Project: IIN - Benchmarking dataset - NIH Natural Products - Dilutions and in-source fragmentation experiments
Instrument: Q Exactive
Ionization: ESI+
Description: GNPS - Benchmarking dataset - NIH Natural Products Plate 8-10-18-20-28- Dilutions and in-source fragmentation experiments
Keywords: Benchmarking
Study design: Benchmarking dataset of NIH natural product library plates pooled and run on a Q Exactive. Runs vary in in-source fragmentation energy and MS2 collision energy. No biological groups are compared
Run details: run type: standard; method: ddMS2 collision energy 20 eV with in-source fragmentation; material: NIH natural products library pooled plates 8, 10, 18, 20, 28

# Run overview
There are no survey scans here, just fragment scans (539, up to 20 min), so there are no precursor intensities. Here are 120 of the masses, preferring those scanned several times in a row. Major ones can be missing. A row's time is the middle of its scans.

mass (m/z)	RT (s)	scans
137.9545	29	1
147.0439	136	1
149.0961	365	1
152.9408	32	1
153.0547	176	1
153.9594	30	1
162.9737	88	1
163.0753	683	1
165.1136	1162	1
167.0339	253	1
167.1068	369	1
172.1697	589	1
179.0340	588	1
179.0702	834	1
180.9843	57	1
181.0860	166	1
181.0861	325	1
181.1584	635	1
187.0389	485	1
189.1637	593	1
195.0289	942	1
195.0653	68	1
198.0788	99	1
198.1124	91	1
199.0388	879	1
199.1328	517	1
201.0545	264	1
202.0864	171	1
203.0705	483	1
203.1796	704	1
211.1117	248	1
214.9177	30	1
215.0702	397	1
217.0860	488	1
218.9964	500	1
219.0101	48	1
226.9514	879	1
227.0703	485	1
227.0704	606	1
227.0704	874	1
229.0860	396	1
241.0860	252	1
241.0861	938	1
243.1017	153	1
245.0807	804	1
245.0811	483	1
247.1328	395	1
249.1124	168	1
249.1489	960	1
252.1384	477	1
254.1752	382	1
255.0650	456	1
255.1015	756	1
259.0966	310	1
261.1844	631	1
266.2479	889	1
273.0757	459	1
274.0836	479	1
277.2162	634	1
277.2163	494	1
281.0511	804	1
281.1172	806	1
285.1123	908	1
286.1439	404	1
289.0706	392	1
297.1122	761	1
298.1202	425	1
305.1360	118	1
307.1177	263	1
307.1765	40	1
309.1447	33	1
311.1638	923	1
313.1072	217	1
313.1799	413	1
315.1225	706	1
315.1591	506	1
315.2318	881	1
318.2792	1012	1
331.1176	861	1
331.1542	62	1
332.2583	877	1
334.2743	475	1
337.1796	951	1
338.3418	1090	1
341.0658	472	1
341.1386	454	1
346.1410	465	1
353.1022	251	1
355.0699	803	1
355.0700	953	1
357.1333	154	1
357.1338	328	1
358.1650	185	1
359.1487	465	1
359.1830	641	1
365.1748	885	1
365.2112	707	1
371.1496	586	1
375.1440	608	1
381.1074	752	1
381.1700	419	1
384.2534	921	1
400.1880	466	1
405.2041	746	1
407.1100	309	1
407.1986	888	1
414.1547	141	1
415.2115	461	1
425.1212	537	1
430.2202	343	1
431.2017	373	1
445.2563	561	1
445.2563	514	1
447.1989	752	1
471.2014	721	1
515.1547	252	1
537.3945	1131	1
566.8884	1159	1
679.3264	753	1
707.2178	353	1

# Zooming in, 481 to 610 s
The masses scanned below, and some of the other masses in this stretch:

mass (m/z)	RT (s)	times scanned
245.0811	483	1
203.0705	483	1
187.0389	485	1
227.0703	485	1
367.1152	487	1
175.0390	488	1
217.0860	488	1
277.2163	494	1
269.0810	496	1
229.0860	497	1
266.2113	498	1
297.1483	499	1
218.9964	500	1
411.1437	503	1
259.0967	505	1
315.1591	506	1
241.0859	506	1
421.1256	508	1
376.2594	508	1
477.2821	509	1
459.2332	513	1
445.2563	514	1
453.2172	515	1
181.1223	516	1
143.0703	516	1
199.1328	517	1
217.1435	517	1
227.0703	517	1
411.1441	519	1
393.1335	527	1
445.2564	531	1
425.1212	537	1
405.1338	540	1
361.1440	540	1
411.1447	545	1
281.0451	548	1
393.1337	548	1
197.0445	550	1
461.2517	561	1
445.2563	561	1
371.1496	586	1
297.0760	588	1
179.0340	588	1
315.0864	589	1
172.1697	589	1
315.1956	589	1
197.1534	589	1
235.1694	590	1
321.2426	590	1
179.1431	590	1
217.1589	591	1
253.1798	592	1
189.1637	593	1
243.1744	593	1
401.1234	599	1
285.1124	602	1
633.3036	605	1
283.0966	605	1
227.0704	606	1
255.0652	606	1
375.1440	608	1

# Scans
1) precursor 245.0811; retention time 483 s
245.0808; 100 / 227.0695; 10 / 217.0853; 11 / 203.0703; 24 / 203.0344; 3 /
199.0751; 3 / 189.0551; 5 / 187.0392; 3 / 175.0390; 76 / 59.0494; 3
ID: Ion C14H13O4+, likely [M+H]+ of C14H12O4; structure open.
Peaks: 175.0390 C10H7O3+ loss of C4H6O; 189.0551 C11H9O3+ loss of C3H4O; 199.0751 C13H11O2+ loss of CH2O2; 203.0344 C11H7O4+ loss of C3H6; 203.0703 C12H11O3+ loss of C2H2O; 217.0853 C13H13O3+ loss of CO; 227.0695 C14H11O3+ loss of H2O; 245.0808 precursor

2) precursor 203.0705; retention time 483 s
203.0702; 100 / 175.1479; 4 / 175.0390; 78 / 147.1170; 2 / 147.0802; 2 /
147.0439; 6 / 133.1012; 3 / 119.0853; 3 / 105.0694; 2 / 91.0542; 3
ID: Ion formula C12H11O3+; adduct and structure open. Likely class: Coumarins and derivatives.
Peaks: 119.0853 C9H11+ loss of C3O3; 147.0439 C9H7O2+ loss of C3H4O; 175.0390 C10H7O3+ loss of C2H4; 203.0702 precursor

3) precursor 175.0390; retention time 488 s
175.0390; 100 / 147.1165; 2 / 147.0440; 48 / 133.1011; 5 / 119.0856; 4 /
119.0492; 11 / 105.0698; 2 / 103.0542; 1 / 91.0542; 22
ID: Ion formula C10H7O3+; adduct and structure open.
Peaks: 91.0542 C7H7+ loss of C3O3; 119.0492 C8H7O+ loss of C2O2; 147.0440 C9H7O2+ loss of CO; 175.0390 precursor

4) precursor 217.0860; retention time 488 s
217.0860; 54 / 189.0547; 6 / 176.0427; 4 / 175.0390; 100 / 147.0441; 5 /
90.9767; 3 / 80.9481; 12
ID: Ion formula probably C13H13O3+.
Peaks: 147.0441 C9H7O2+ loss of C4H6O; 175.0390 C10H7O3+ loss of C3H6; 189.0547 C11H9O3+ loss of C2H4; 217.0860 precursor

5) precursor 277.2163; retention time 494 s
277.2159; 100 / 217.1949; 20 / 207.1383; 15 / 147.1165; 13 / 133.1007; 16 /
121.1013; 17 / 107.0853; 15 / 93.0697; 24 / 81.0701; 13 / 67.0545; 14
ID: Ion formula C18H29O2+; adduct and structure open.
Peaks: 67.0545 C5H7+; 81.0701 C6H9+ loss of C12H20O2; 93.0697 C7H9+ loss of C11H20O2; 107.0853 C8H11+ loss of C10H18O2; 121.1013 C9H13+ loss of C9H16O2; 133.1007 C10H13+ loss of C8H16O2; 147.1165 C11H15+ loss of C7H14O2; 207.1383 C13H19O2+ loss of C5H10; 217.1949 C16H25+ loss of C2H4O2; 277.2159 precursor

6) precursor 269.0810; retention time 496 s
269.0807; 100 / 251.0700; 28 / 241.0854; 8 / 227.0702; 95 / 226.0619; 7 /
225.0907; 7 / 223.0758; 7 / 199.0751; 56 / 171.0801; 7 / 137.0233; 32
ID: Ion formula C16H13O4+; adduct and structure open.
Peaks: 137.0233 C7H5O3+ loss of C9H8O; 171.0801 C12H11O+ loss of C4H2O3; 199.0751 C13H11O2+ loss of C3H2O2; 223.0758 C15H11O2+ loss of CH2O2; 225.0907 C15H13O2+ loss of CO2; 227.0702 C14H11O3+ loss of C2H2O; 241.0854 C15H13O3+ loss of CO; 251.0700 C16H11O3+ loss of H2O; 269.0807 precursor

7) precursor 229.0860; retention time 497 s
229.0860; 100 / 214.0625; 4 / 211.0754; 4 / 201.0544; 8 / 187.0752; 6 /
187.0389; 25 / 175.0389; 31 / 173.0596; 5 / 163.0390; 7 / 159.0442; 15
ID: Ion formula C14H13O3+; adduct and structure open.
Peaks: 159.0442 C10H7O2+ loss of C4H6O; 163.0390 C9H7O3+ loss of C5H6; 173.0596 C11H9O2+ loss of C3H4O; 175.0389 C10H7O3+ loss of C4H6; 187.0389 C11H7O3+ loss of C3H6; 187.0752 C12H11O2+ loss of C2H2O; 201.0544 C12H9O3+ loss of C2H4; 211.0754 C14H11O2+ loss of H2O; 214.0625 C13H10O3+•; 229.0860 precursor

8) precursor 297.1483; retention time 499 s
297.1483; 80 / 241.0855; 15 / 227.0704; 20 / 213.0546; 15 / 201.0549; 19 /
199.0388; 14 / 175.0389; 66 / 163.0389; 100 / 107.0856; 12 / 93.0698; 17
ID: Ion formula C19H21O3+; adduct and structure open. Likely class: Prenol lipids.
Peaks: 93.0698 C7H9+; 107.0856 C8H11+ loss of C11H10O3; 163.0389 C9H7O3+ loss of C10H14; 175.0389 C10H7O3+ loss of C9H14; 199.0388 C12H7O3+ loss of C7H14; 201.0549 C12H9O3+ loss of C7H12; 213.0546 C13H9O3+ loss of C6H12; 227.0704 C14H11O3+ loss of C5H10; 241.0855 C15H13O3+ loss of C4H8; 297.1483 precursor
Ranked candidates for C19H22O4 [M+H-H2O]+: Anisocoumarin h, CC(C)=CC(O)CC(C)=CCOc1ccc2ccc(=O)oc2c1 (0.25); 7-(4-hydroxy-3,7-dimethylocta-2,6-dienoxy)chromen-2-one, CC(C)=CCC(O)C(C)=CCOc1ccc2ccc(=O)oc2c1 (0.19); CC(C)=CCCC(=CCOc1ccc2ccc(=O)oc2c1)CO (in silico) (0.09); C=C(C)C(O)CCC(C)=CCOc1ccc2ccc(=O)oc2c1 (0.04); CC(=CCOc1ccc2ccc(=O)oc2c1)CC=CC(C)(C)O (0.04); not listed (0.39)

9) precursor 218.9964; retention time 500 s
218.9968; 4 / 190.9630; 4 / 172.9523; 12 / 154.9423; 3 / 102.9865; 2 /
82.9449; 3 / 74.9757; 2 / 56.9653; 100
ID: Likely inorganic or metal-containing ion.

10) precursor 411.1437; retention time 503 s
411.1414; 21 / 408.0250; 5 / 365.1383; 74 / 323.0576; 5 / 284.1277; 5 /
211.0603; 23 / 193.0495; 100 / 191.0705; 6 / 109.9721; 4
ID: Ion formula C23H23O7+; adduct and structure open. Likely class: Isoflavonoids.
Peaks: 191.0705 C11H11O3+; 193.0495 C10H9O4+; 211.0603 C10H11O5+; 365.1383 C22H21O5+ loss of CH2O2; 411.1414 precursor

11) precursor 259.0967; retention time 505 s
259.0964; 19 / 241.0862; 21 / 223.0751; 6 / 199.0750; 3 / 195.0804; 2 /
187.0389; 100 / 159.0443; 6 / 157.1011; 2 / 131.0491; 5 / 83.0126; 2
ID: Ion formula C15H15O4+; adduct and structure open.
Peaks: 131.0491 C9H7O+ loss of C6H8O3; 159.0443 C10H7O2+ loss of C5H8O2; 187.0389 C11H7O3+ loss of C4H8O; 223.0751 C15H11O2+ loss of 2 H2O; 241.0862 C15H13O3+ loss of H2O; 259.0964 precursor

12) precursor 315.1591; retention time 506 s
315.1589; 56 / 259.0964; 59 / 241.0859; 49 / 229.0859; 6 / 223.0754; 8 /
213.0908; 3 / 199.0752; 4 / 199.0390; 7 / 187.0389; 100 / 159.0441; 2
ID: Putatively 2-(2-hydroxypropan-2-yl)-9-(3-methylbut-2-enyl)-2,3-dihydrofuro[3,2-g]chromen-7-one (C19H22O4, [M+H]+): C1(C(C)(C)O)Cc2cc3ccc(=O)oc3c(CC=C(C)C)c2O1.
Peaks: 187.0389 C11H7O3+ loss of C8H16O; 199.0390 C12H7O3+ loss of C7H16O; 199.0752 C13H11O2+ loss of C6H12O2; 213.0908 C14H13O2+ loss of C5H10O2; 229.0859 C14H13O3+ loss of C5H10O; 241.0859 C15H13O3+ loss of C4H10O; 259.0964 C15H15O4+ (*Cc1c2c(cc3ccc(=O)oc13)CC(C(C)(C)O)O2); 315.1589 precursor

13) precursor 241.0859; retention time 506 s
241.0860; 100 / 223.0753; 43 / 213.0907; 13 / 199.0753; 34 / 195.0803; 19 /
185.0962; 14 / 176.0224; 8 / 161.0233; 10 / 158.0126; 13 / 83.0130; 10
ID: Ion formula C15H13O3+; adduct and structure open.
Peaks: 83.0130 C4H3O2+ loss of C11H10O; 161.0233 C9H5O3+ loss of C6H8; 185.0962 C13H13O+ loss of C2O2; 195.0803 C14H11O+ loss of CH2O2; 199.0753 C13H11O2+ loss of C2H2O; 213.0907 C14H13O2+ loss of CO; 223.0753 C15H11O2+ loss of H2O; 241.0860 precursor

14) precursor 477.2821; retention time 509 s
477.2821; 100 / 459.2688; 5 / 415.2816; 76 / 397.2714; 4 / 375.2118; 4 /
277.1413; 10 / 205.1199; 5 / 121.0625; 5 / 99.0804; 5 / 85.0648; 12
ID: Ion C25H42NaO7+, likely [M+Na]+ of C25H42O7; structure open.
Peaks: 85.0648 C5H9O+; 99.0804 C6H11O+; 121.0625 C6H10NaO+; 205.1199 C11H18NaO2+; 277.1413 C14H22NaO4+; 397.2714 C24H38NaO3+ loss of CH4O4; 415.2816 C24H40NaO4+ loss of CH2O3; 477.2821 precursor
Ranked candidates for C25H42O7 [M+Na]+: CC=C(C)C(O)C(C)C=C(C)C(O)C(C)C=C(C)C(O)C(C)C=C(C)C(O)C(O)C(=O)O (0.31); GEX1Q4, COC(C(C)O)C(C)C1OC1(C)CC(C)C=CC=C(CO)C1OC(CC(=O)O)CCC1C (0.05); GEX1Q1, COC(C(C)O)C(C)C1OC1(C)CC(C)C=CC=C(C)C1OC(CC(=O)O)CC(O)C1C (0.04); not listed (0.60)

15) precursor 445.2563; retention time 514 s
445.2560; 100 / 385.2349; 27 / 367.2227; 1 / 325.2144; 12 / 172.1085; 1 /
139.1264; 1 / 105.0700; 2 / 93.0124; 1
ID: Ion C24H38NaO6+, likely [M+Na]+ of C24H38O6; structure open.
Peaks: 105.0700 C8H9+; 325.2144 C20H30NaO2+ loss of C4H8O4; 385.2349 C22H34NaO4+ loss of C2H4O2; 445.2560 precursor

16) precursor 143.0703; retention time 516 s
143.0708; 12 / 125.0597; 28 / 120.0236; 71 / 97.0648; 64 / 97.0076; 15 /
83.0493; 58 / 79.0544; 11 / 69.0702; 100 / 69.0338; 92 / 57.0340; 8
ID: Ion formula C7H11O3+; adduct and structure open.
Peaks: 57.0340 C3H5O+ loss of C4H6O2; 69.0338 C4H5O+ loss of C3H6O2; 69.0702 C5H9+ loss of C2H2O3; 79.0544 C6H7+ loss of CH2O2 + H2O; 83.0493 C5H7O+ loss of C2H4O2; 97.0648 C6H9O+ loss of CH2O2; 125.0597 C7H9O2+ loss of H2O; 143.0708 precursor

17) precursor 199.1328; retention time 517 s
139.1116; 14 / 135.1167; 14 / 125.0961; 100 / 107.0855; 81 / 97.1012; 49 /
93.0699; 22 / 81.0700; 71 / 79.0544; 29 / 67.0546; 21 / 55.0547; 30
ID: Ion formula C11H19O3+; adduct and structure open.
Peaks: 55.0547 C4H7+ loss of C7H12O3; 67.0546 C5H7+ loss of C6H12O3; 79.0544 C6H7+ loss of C5H12O3; 81.0700 C6H9+ loss of C5H10O3; 93.0699 C7H9+ loss of C4H10O3; 97.1012 C7H13+ loss of C4H6O3; 107.0855 C8H11+ loss of C3H8O3; 125.0961 C8H13O+ loss of C3H6O2; 135.1167 C10H15+ loss of CH2O2 + H2O; 139.1116 C9H15O+ loss of C2H4O2

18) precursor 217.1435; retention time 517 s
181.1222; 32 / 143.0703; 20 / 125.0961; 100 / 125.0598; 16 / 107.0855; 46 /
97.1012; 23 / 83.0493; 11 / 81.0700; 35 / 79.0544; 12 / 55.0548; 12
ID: Ion C11H21O4+, likely [M+H]+ of C11H20O4; structure open. Likely class: Oxolanes.
Peaks: 55.0548 C4H7+ loss of C7H14O4; 79.0544 C6H7+; 81.0700 C6H9+ loss of C5H12O4; 83.0493 C5H7O+ loss of C6H14O3; 97.1012 C7H13+ loss of C4H8O4; 107.0855 C8H11+; 125.0961 C8H13O+ loss of C3H8O3; 143.0703 C7H11O3+ loss of C4H10O; 181.1222 C11H17O2+ loss of 2 H2O
Ranked candidates for C11H20O4 [M+H]+: CCC(O)CC1CCC(C(C)C(=O)O)O1 (0.21); CC(O)C(C)C1CCC(C(C)C(=O)O)O1 (in silico) (0.09); 4,6-dihydroxy-3,5,7,8-tetramethyloxocan-2-one, CC1OC(=O)C(C)C(O)C(C)C(O)C1C (0.05); 4-hydroxy-7-[(2R)-2-hydroxybutyl]-3-methyloxepan-2-one, CCC(O)CC1CCC(O)C(C)C(=O)O1 (0.03); not listed (0.62)

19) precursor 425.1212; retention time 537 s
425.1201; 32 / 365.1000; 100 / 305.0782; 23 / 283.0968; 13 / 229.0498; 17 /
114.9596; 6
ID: Ion C21H22NaO8+, likely [M+Na]+ of C21H22O8; structure open.
Peaks: 229.0498 C13H9O4+ loss of C8H13NaO4; 283.0968 C17H15O4+ loss of C4H7NaO4; 305.0782 C17H14NaO4+ loss of C4H8O4; 365.1000 C19H18NaO6+ loss of C2H4O2; 425.1201 precursor
Ranked candidates for C21H22O8 [M+Na]+: COc1c2ccoc2cc2oc(=O)c(CC(OC(C)=O)C(C)(C)OC(C)=O)cc12 (0.45); not listed (0.55)

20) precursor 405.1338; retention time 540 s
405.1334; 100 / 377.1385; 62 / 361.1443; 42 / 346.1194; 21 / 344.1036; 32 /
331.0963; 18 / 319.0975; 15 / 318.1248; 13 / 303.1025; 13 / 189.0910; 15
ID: Level 3: related to the [M+H-H2O]+ ion of auranticin A, CC=C(C)c1cc(OC)c(C)c2c1Oc1c(CO)c(O)cc(C(C)=CC(=O)O)c1C(=O)O2, with -H2O (-18.0106 Da). (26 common, 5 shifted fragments) Ion formula C24H21O6+. The scaffold is a hypothesis.
Peaks: 189.0910 C12H13O2+; 303.1025 C20H15O3+ loss of C4H6O3; 318.1248 C21H18O3+•; 319.0975 C20H15O4+ loss of C4H6O2; 331.0963 C21H15O4+ loss of C3H6O2; 344.1036 C22H16O4+•; 346.1194 C22H18O4+•; 361.1443 C23H21O4+ loss of CO2; 377.1385 C23H21O5+ loss of CO; 405.1334 precursor

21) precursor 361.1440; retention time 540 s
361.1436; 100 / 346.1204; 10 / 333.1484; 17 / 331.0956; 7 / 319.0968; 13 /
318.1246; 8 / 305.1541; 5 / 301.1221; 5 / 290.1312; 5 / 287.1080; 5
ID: Ion formula probably C23H21O4+.
Peaks: 301.1221 C21H17O2+ loss of C2H4O2; 305.1541 C21H21O2+ loss of C2O2; 318.1246 C21H18O3+•; 319.0968 C20H15O4+ loss of C3H6; 331.0956 C21H15O4+ loss of C2H6; 333.1484 C22H21O3+ loss of CO; 346.1204 C22H18O4+•; 361.1436 precursor

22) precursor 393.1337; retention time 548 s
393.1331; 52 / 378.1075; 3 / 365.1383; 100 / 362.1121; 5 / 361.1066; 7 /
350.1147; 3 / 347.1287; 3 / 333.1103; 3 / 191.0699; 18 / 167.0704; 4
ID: Ion formula C23H21O6+; adduct and structure open. Likely class: Isoflavonoids.
Peaks: 167.0704 C9H11O3+; 191.0699 C11H11O3+; 361.1066 C22H17O5+ loss of CH4O; 365.1383 C22H21O5+ loss of CO; 393.1331 precursor

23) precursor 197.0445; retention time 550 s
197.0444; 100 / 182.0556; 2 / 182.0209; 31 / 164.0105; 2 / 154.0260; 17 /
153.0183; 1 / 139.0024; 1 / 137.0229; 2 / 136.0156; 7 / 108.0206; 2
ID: Ion C9H9O5+, likely [M+H]+ of C9H8O5; structure open.
Peaks: 136.0156 C7H4O3+•; 137.0229 C7H5O3+ loss of C2H4O2; 154.0260 C7H6O4+•; 182.0209 C8H6O5+•; 197.0444 precursor
Ranked candidates for C9H8O5 [M+H]+: 4,6-dihydroxy-5-methoxy-1-benzofuran-3-one, COc1c(O)cc2c(c1O)C(=O)CO2 (0.23); Hanabiratakelide B, COc1c(O)cc2c(c1O)C(=O)OC2 (0.14); COc1c2cc(c(O)c1OC)C(=O)O2 (0.05); COc1cc2c(c(OC)c1O)OC2=O (0.05); 6-hydroxy-4-methoxy-1,3-benzodioxole-5-carbaldehyde, COc1c(C=O)c(O)cc2c1OCO2 (0.05); not listed (0.48)

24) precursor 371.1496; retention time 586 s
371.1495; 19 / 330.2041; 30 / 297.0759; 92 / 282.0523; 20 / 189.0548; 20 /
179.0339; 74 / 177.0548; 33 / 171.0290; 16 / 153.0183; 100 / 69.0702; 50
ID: Tentative: 5,7-dihydroxy-2-[4-hydroxy-3-methoxy-5-(3-methylbut-2-enyl)phenyl]-2,3-dihydrochromen-4-one (C21H22O6, [M+H]+), COc1cc(C2CC(=O)c3c(O)cc(O)cc3O2)cc(CC=C(C)C)c1O, or a close isomer.
Peaks: 153.0183 C7H5O4+; 171.0290 C7H7O5+; 177.0548 C10H9O3+ loss of C11H14O3; 179.0339 C9H7O4+ loss of C12H16O2; 189.0548 C11H9O3+ loss of C10H14O3; 282.0523 C16H10O5+•; 297.0759 C17H13O5+ loss of C4H10O; 371.1495 precursor

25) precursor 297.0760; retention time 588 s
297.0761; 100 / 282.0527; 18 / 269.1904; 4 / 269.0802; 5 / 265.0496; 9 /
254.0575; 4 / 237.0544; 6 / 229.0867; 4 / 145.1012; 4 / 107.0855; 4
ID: Ion formula C17H13O5+; adduct and structure open.
Peaks: 237.0544 C15H9O3+ loss of C2H4O2; 254.0575 C15H10O4+•; 265.0496 C16H9O4+ loss of CH4O; 269.0802 C16H13O4+ loss of CO; 282.0527 C16H10O5+•; 297.0761 precursor

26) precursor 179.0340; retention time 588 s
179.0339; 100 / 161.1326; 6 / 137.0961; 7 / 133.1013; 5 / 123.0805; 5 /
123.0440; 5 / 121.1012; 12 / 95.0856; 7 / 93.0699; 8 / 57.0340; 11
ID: Ion formula probably C9H7O4+.

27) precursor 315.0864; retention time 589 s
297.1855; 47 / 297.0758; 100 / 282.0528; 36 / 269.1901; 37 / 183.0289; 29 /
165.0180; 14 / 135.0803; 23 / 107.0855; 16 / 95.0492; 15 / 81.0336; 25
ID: Ion C17H15O6+, likely [M+H]+ of C17H14O6; structure open.
Peaks: 81.0336 C5H5O+; 95.0492 C6H7O+; 135.0803 C9H11O+ loss of C8H4O5; 165.0180 C8H5O4+ loss of C9H10O2; 183.0289 C8H7O5+ loss of C9H8O; 282.0528 C16H10O5+•; 297.0758 C17H13O5+ loss of H2O

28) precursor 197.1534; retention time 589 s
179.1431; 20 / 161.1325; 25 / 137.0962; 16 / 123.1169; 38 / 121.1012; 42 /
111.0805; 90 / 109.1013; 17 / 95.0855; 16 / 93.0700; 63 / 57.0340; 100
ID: Ion formula C12H21O2+; adduct and structure open.
Peaks: 57.0340 C3H5O+ loss of C9H16O; 93.0700 C7H9+ loss of C5H12O2; 95.0855 C7H11+ loss of C5H10O2; 109.1013 C8H13+ loss of C4H8O2; 111.0805 C7H11O+ loss of C5H10O; 121.1012 C9H13+ loss of C3H8O2; 123.1169 C9H15+ loss of C3H6O2; 137.0962 C9H13O+ loss of C3H8O; 161.1325 C12H17+ loss of 2 H2O; 179.1431 C12H19O+ loss of H2O

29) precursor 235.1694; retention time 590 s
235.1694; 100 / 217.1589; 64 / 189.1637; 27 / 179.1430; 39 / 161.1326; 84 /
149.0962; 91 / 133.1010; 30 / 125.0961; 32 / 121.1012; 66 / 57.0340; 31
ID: Ion formula C15H23O2+; adduct and structure open.
Peaks: 57.0340 C3H5O+ loss of C12H18O; 121.1012 C9H13+ loss of C6H10O2; 125.0961 C8H13O+ loss of C7H10O; 133.1010 C10H13+ loss of C5H10O2; 149.0962 C10H13O+ loss of C5H10O; 161.1326 C12H17+ loss of C3H6O2; 179.1430 C12H19O+ loss of C3H4O; 189.1637 C14H21+ loss of CH2O2; 217.1589 C15H21O+ loss of H2O; 235.1694 precursor

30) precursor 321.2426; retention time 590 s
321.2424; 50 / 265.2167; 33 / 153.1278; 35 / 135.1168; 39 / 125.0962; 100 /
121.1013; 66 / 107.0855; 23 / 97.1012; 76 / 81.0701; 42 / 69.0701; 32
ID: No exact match. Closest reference: FA 18:3;O2 ([M+H-H2O]+ 293.2111), shifted by +28.0313 (+C2H4). (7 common, 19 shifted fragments) That gives C20H33O3+. The link is tentative.
Peaks: 69.0701 C5H9+; 81.0701 C6H9+; 97.1012 C7H13+; 107.0855 C8H11+; 121.1013 C9H13+; 125.0962 C8H13O+ loss of C12H20O2; 135.1168 C10H15+ loss of C10H18O3; 153.1278 C10H17O+ loss of C10H16O2; 321.2424 precursor

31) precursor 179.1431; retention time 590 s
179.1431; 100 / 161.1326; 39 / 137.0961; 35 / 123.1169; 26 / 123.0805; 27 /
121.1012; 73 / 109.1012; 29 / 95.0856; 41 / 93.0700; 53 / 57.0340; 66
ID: Ion formula C12H19O+; adduct and structure open.
Peaks: 57.0340 C3H5O+ loss of C9H14; 93.0700 C7H9+ loss of C5H10O; 95.0856 C7H11+ loss of C5H8O; 109.1012 C8H13+ loss of C4H6O; 121.1012 C9H13+ loss of C3H6O; 123.0805 C8H11O+ loss of C4H8; 123.1169 C9H15+ loss of C3H4O; 137.0961 C9H13O+ loss of C3H6; 161.1326 C12H17+ loss of H2O; 179.1431 precursor

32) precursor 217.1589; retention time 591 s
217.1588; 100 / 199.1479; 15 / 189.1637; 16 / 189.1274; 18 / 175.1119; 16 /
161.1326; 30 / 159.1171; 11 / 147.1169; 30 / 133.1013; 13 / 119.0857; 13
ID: Ion formula C15H21O+; adduct and structure open.
Peaks: 119.0857 C9H11+ loss of C6H10O; 133.1013 C10H13+ loss of C5H8O; 147.1169 C11H15+ loss of C4H6O; 159.1171 C12H15+ loss of C3H6O; 161.1326 C12H17+ loss of C3H4O; 175.1119 C12H15O+ loss of C3H6; 189.1274 C13H17O+ loss of C2H4; 189.1637 C14H21+ loss of CO; 199.1479 C15H19+ loss of H2O; 217.1588 precursor

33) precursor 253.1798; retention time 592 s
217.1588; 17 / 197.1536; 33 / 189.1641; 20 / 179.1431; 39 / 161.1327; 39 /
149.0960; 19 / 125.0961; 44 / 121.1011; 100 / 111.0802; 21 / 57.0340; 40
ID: Ion formula C15H25O3+; adduct and structure open.
Peaks: 57.0340 C3H5O+ loss of C12H20O2; 111.0802 C7H11O+ loss of C8H14O2; 121.1011 C9H13+ loss of C6H12O3; 125.0961 C8H13O+ loss of C7H12O2; 149.0960 C10H13O+ loss of C5H12O2; 161.1327 C12H17+ loss of C3H8O3; 179.1431 C12H19O+ loss of C3H6O2; 189.1641 C14H21+ loss of CH2O2 + H2O; 197.1536 C12H21O2+ loss of C3H4O; 217.1588 C15H21O+ loss of 2 H2O

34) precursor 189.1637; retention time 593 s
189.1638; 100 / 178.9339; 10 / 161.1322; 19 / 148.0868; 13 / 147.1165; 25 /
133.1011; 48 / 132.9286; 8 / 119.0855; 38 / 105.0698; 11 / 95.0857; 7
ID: Ion formula C14H21+; adduct and structure open.
Peaks: 95.0857 C7H11+ loss of C7H10; 105.0698 C8H9+ loss of C6H12; 119.0855 C9H11+ loss of C5H10; 133.1011 C10H13+ loss of C4H8; 147.1165 C11H15+ loss of C3H6; 161.1322 C12H17+ loss of C2H4; 189.1638 precursor

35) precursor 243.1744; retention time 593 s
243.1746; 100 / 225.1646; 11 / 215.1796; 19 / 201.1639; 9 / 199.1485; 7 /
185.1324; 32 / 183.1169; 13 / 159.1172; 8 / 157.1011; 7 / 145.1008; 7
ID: Ion formula C17H23O+; adduct and structure open.
Peaks: 145.1008 C11H13+ loss of C6H10O; 157.1011 C12H13+ loss of C5H10O; 159.1172 C12H15+ loss of C5H8O; 183.1169 C14H15+ loss of C3H8O; 185.1324 C14H17+ loss of C3H6O; 199.1485 C15H19+ loss of C2H4O; 201.1639 C15H21+ loss of C2H2O; 215.1796 C16H23+ loss of CO; 225.1646 C17H21+ loss of H2O; 243.1746 precursor

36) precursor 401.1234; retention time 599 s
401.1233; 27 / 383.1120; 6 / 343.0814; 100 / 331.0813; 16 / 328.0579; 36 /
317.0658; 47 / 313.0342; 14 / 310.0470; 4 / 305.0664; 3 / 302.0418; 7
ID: Ion C21H21O8+, likely [M+H]+ of C21H20O8; structure open.
Peaks: 313.0342 C16H9O7+ loss of C5H12O; 317.0658 C16H13O7+ loss of C5H8O; 328.0579 C17H12O7+•; 331.0813 C17H15O7+ loss of C4H6O; 343.0814 C18H15O7+ loss of C3H6O; 383.1120 C21H19O7+ loss of H2O; 401.1233 precursor
Ranked candidates for C21H20O8 [M+H]+: COc1c2c(c(O)c3c(=O)c4c(OC)c(O)ccc4oc13)C1CCCC(C)(O2)O1 (0.27); COc1ccc(O)c2c(=O)c3c(O)c4c(c(OC)c3oc12)OC1(C)CCCC4O1 (in silico) (0.04); not listed (0.69)

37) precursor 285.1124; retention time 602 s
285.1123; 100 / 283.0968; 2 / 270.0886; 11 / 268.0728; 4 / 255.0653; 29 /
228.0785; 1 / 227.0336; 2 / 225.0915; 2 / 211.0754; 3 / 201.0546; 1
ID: Ion C17H17O4+, likely [M+H]+ of C17H16O4; structure open.
Peaks: 201.0546 C12H9O3+ loss of C5H8O; 211.0754 C14H11O2+ loss of C3H6O2; 225.0915 C15H13O2+ loss of C2H4O2; 227.0336 C13H7O4+ loss of C4H10; 255.0653 C15H11O4+ loss of C2H6; 270.0886 C16H14O4+•; 285.1123 precursor

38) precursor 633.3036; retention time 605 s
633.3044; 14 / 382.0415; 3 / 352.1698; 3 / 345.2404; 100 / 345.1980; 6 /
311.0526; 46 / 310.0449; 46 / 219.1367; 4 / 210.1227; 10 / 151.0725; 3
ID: Ion C35H46NaO9+, likely [M+Na]+ of C35H46O9; structure open.
Peaks: 310.0449 C15H11NaO6+•; 311.0526 C15H12NaO6+; 345.2404 C20H34NaO3+; 633.3044 precursor
Ranked candidates for C35H46O9 [M+Na]+: Asperphenalenone M, CC(=CCC1(O)C(=O)c2c(O)cc(C)c3c(O)c(C)c(O)c(c23)C1=O)CCC=C(C)CCC(O)C1(C)CCC(C(C)(C)O)O1 (0.11); Asperphenalenone E, CC(=CCCC(C)=CCC1(O)C(=O)c2c(O)cc(C)c3c(O)c(C)c(O)c(c23)C1=O)CCC=C(CO)CCC(O)C(C)(C)O (0.09); not listed (0.80)

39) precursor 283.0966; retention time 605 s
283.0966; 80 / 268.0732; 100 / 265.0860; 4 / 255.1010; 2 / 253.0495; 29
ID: Ion formula C17H15O4+; adduct and structure open.
Peaks: 253.0495 C15H9O4+ loss of C2H6; 268.0732 C16H12O4+•; 283.0966 precursor

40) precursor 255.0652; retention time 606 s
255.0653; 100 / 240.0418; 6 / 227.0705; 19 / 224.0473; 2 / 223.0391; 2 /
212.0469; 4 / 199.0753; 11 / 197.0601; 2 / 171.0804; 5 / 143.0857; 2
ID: Ion formula C15H11O4+; adduct and structure open.
Peaks: 171.0804 C12H11O+ loss of C3O3; 197.0601 C13H9O2+ loss of C2H2O2; 199.0753 C13H11O2+ loss of C2O2; 212.0469 C13H8O3+•; 227.0705 C14H11O3+ loss of CO; 240.0418 C14H8O4+•; 255.0653 precursor

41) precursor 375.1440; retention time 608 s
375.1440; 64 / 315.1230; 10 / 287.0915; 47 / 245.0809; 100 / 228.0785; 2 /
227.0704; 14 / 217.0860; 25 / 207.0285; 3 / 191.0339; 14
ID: Ion C20H23O7+, likely [M+H]+ of C20H22O7; structure open.
Peaks: 191.0339 C10H7O4+ loss of C10H16O3; 217.0860 C13H13O3+ loss of C7H10O4; 227.0704 C14H11O3+ loss of C6H12O4; 245.0809 C14H13O4+ loss of C6H10O3; 287.0915 C16H15O5+ loss of C4H8O2; 315.1230 C18H19O5+ loss of C2H4O2; 375.1440 precursor
Ranked candidates for C20H22O7 [M+H]+: CC(=O)OC(C)(C)C1Oc2cc3oc(=O)ccc3cc2C1OC(=O)C(C)C (0.23); CC(=O)OC1c2cc3ccc(=O)oc3cc2OC1C(C)(C)OC(=O)C(C)C (in silico) (0.10); CC(=O)OC(C)(C)C1Oc2ccc3ccc(=O)oc3c2C1OC(=O)C(C)C (0.04); not listed (0.63)

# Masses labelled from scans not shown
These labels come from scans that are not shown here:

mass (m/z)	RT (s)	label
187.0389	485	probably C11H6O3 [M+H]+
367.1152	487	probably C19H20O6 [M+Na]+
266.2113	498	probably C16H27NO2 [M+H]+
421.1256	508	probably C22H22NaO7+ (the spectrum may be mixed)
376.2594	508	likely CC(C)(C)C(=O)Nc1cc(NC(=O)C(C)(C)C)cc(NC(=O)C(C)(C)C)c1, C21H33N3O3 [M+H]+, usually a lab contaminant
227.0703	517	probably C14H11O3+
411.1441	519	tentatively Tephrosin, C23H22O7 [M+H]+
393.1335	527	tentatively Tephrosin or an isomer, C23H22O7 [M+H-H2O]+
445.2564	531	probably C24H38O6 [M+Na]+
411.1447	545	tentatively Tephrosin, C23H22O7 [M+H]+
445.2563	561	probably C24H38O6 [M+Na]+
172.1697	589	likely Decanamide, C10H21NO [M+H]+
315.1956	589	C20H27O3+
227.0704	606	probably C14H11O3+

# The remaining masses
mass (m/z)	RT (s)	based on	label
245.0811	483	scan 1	probably C14H12O4 [M+H]+
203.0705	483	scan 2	C12H11O3+
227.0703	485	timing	probably [M+H-H2O]+ of the molecule that gives 245.0811 (C14H12O4)
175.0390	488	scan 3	C10H7O3+
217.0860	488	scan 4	tentatively C13H13O3+
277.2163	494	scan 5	C18H29O2+
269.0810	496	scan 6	C16H13O4+
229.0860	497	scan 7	C14H13O3+
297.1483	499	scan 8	C19H21O3+
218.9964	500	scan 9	probably an inorganic or metal-containing ion
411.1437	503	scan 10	C23H23O7+
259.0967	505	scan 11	C15H15O4+
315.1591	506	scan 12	putatively 2-(2-hydroxypropan-2-yl)-9-(3-methylbut-2-enyl)-2,3-dihydrofuro[3,2-g]chromen-7-one, C19H22O4 [M+H]+
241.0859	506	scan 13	C15H13O3+
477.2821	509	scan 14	probably C25H42O7 [M+Na]+
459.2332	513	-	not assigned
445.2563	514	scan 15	probably C24H38O6 [M+Na]+
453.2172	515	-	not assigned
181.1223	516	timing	probably [M+H-2H2O]+ of the molecule that gives 217.1435 (C11H20O4)
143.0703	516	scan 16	C7H11O3+
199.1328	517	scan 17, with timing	probably [M+H-H2O]+ of the molecule that gives 217.1435 (C11H20O4)
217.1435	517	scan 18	probably C11H20O4 [M+H]+
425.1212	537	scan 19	probably C21H22O8 [M+Na]+
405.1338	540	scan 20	C24H21O6+
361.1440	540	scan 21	tentatively C23H21O4+
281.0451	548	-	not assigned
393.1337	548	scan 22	C23H21O6+
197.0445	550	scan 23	probably C9H8O5 [M+H]+
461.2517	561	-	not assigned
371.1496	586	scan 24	tentatively 5,7-dihydroxy-2-[4-hydroxy-3-methoxy-5-(3-methylbut-2-enyl)phenyl]-2,3-dihydrochromen-4-one or an isomer, C21H22O6 [M+H]+
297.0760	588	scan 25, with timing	probably [M+H-H2O]+ of the molecule that gives 315.0864 (C17H14O6)
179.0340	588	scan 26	tentatively C9H7O4+
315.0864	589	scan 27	probably C17H14O6 [M+H]+
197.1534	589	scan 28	C12H21O2+
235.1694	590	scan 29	C15H23O2+
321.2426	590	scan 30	C20H33O3+
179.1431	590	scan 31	C12H19O+
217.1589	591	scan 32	C15H21O+
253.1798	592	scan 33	C15H25O3+
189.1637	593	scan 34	C14H21+
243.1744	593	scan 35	C17H23O+
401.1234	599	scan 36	probably C21H20O8 [M+H]+
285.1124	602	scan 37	probably C17H16O4 [M+H]+
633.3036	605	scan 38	probably C35H46O9 [M+Na]+
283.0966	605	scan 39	C17H15O4+
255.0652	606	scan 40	C15H11O4+
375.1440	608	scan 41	probably C20H22O7 [M+H]+

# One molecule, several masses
- At 483 s, 2 masses probably come from one molecule, C14H12O4: 245.0811 [M+H]+ and 227.0703 [M+H-H2O]+.
- At 517 s, 3 masses probably come from one molecule, C11H20O4: 217.1435 [M+H]+, 199.1328 [M+H-H2O]+ and 181.1223 [M+H-2H2O]+.
- At 589 s, 2 masses probably come from one molecule, C17H14O6: 315.0864 [M+H]+ and 297.0760 [M+H-H2O]+.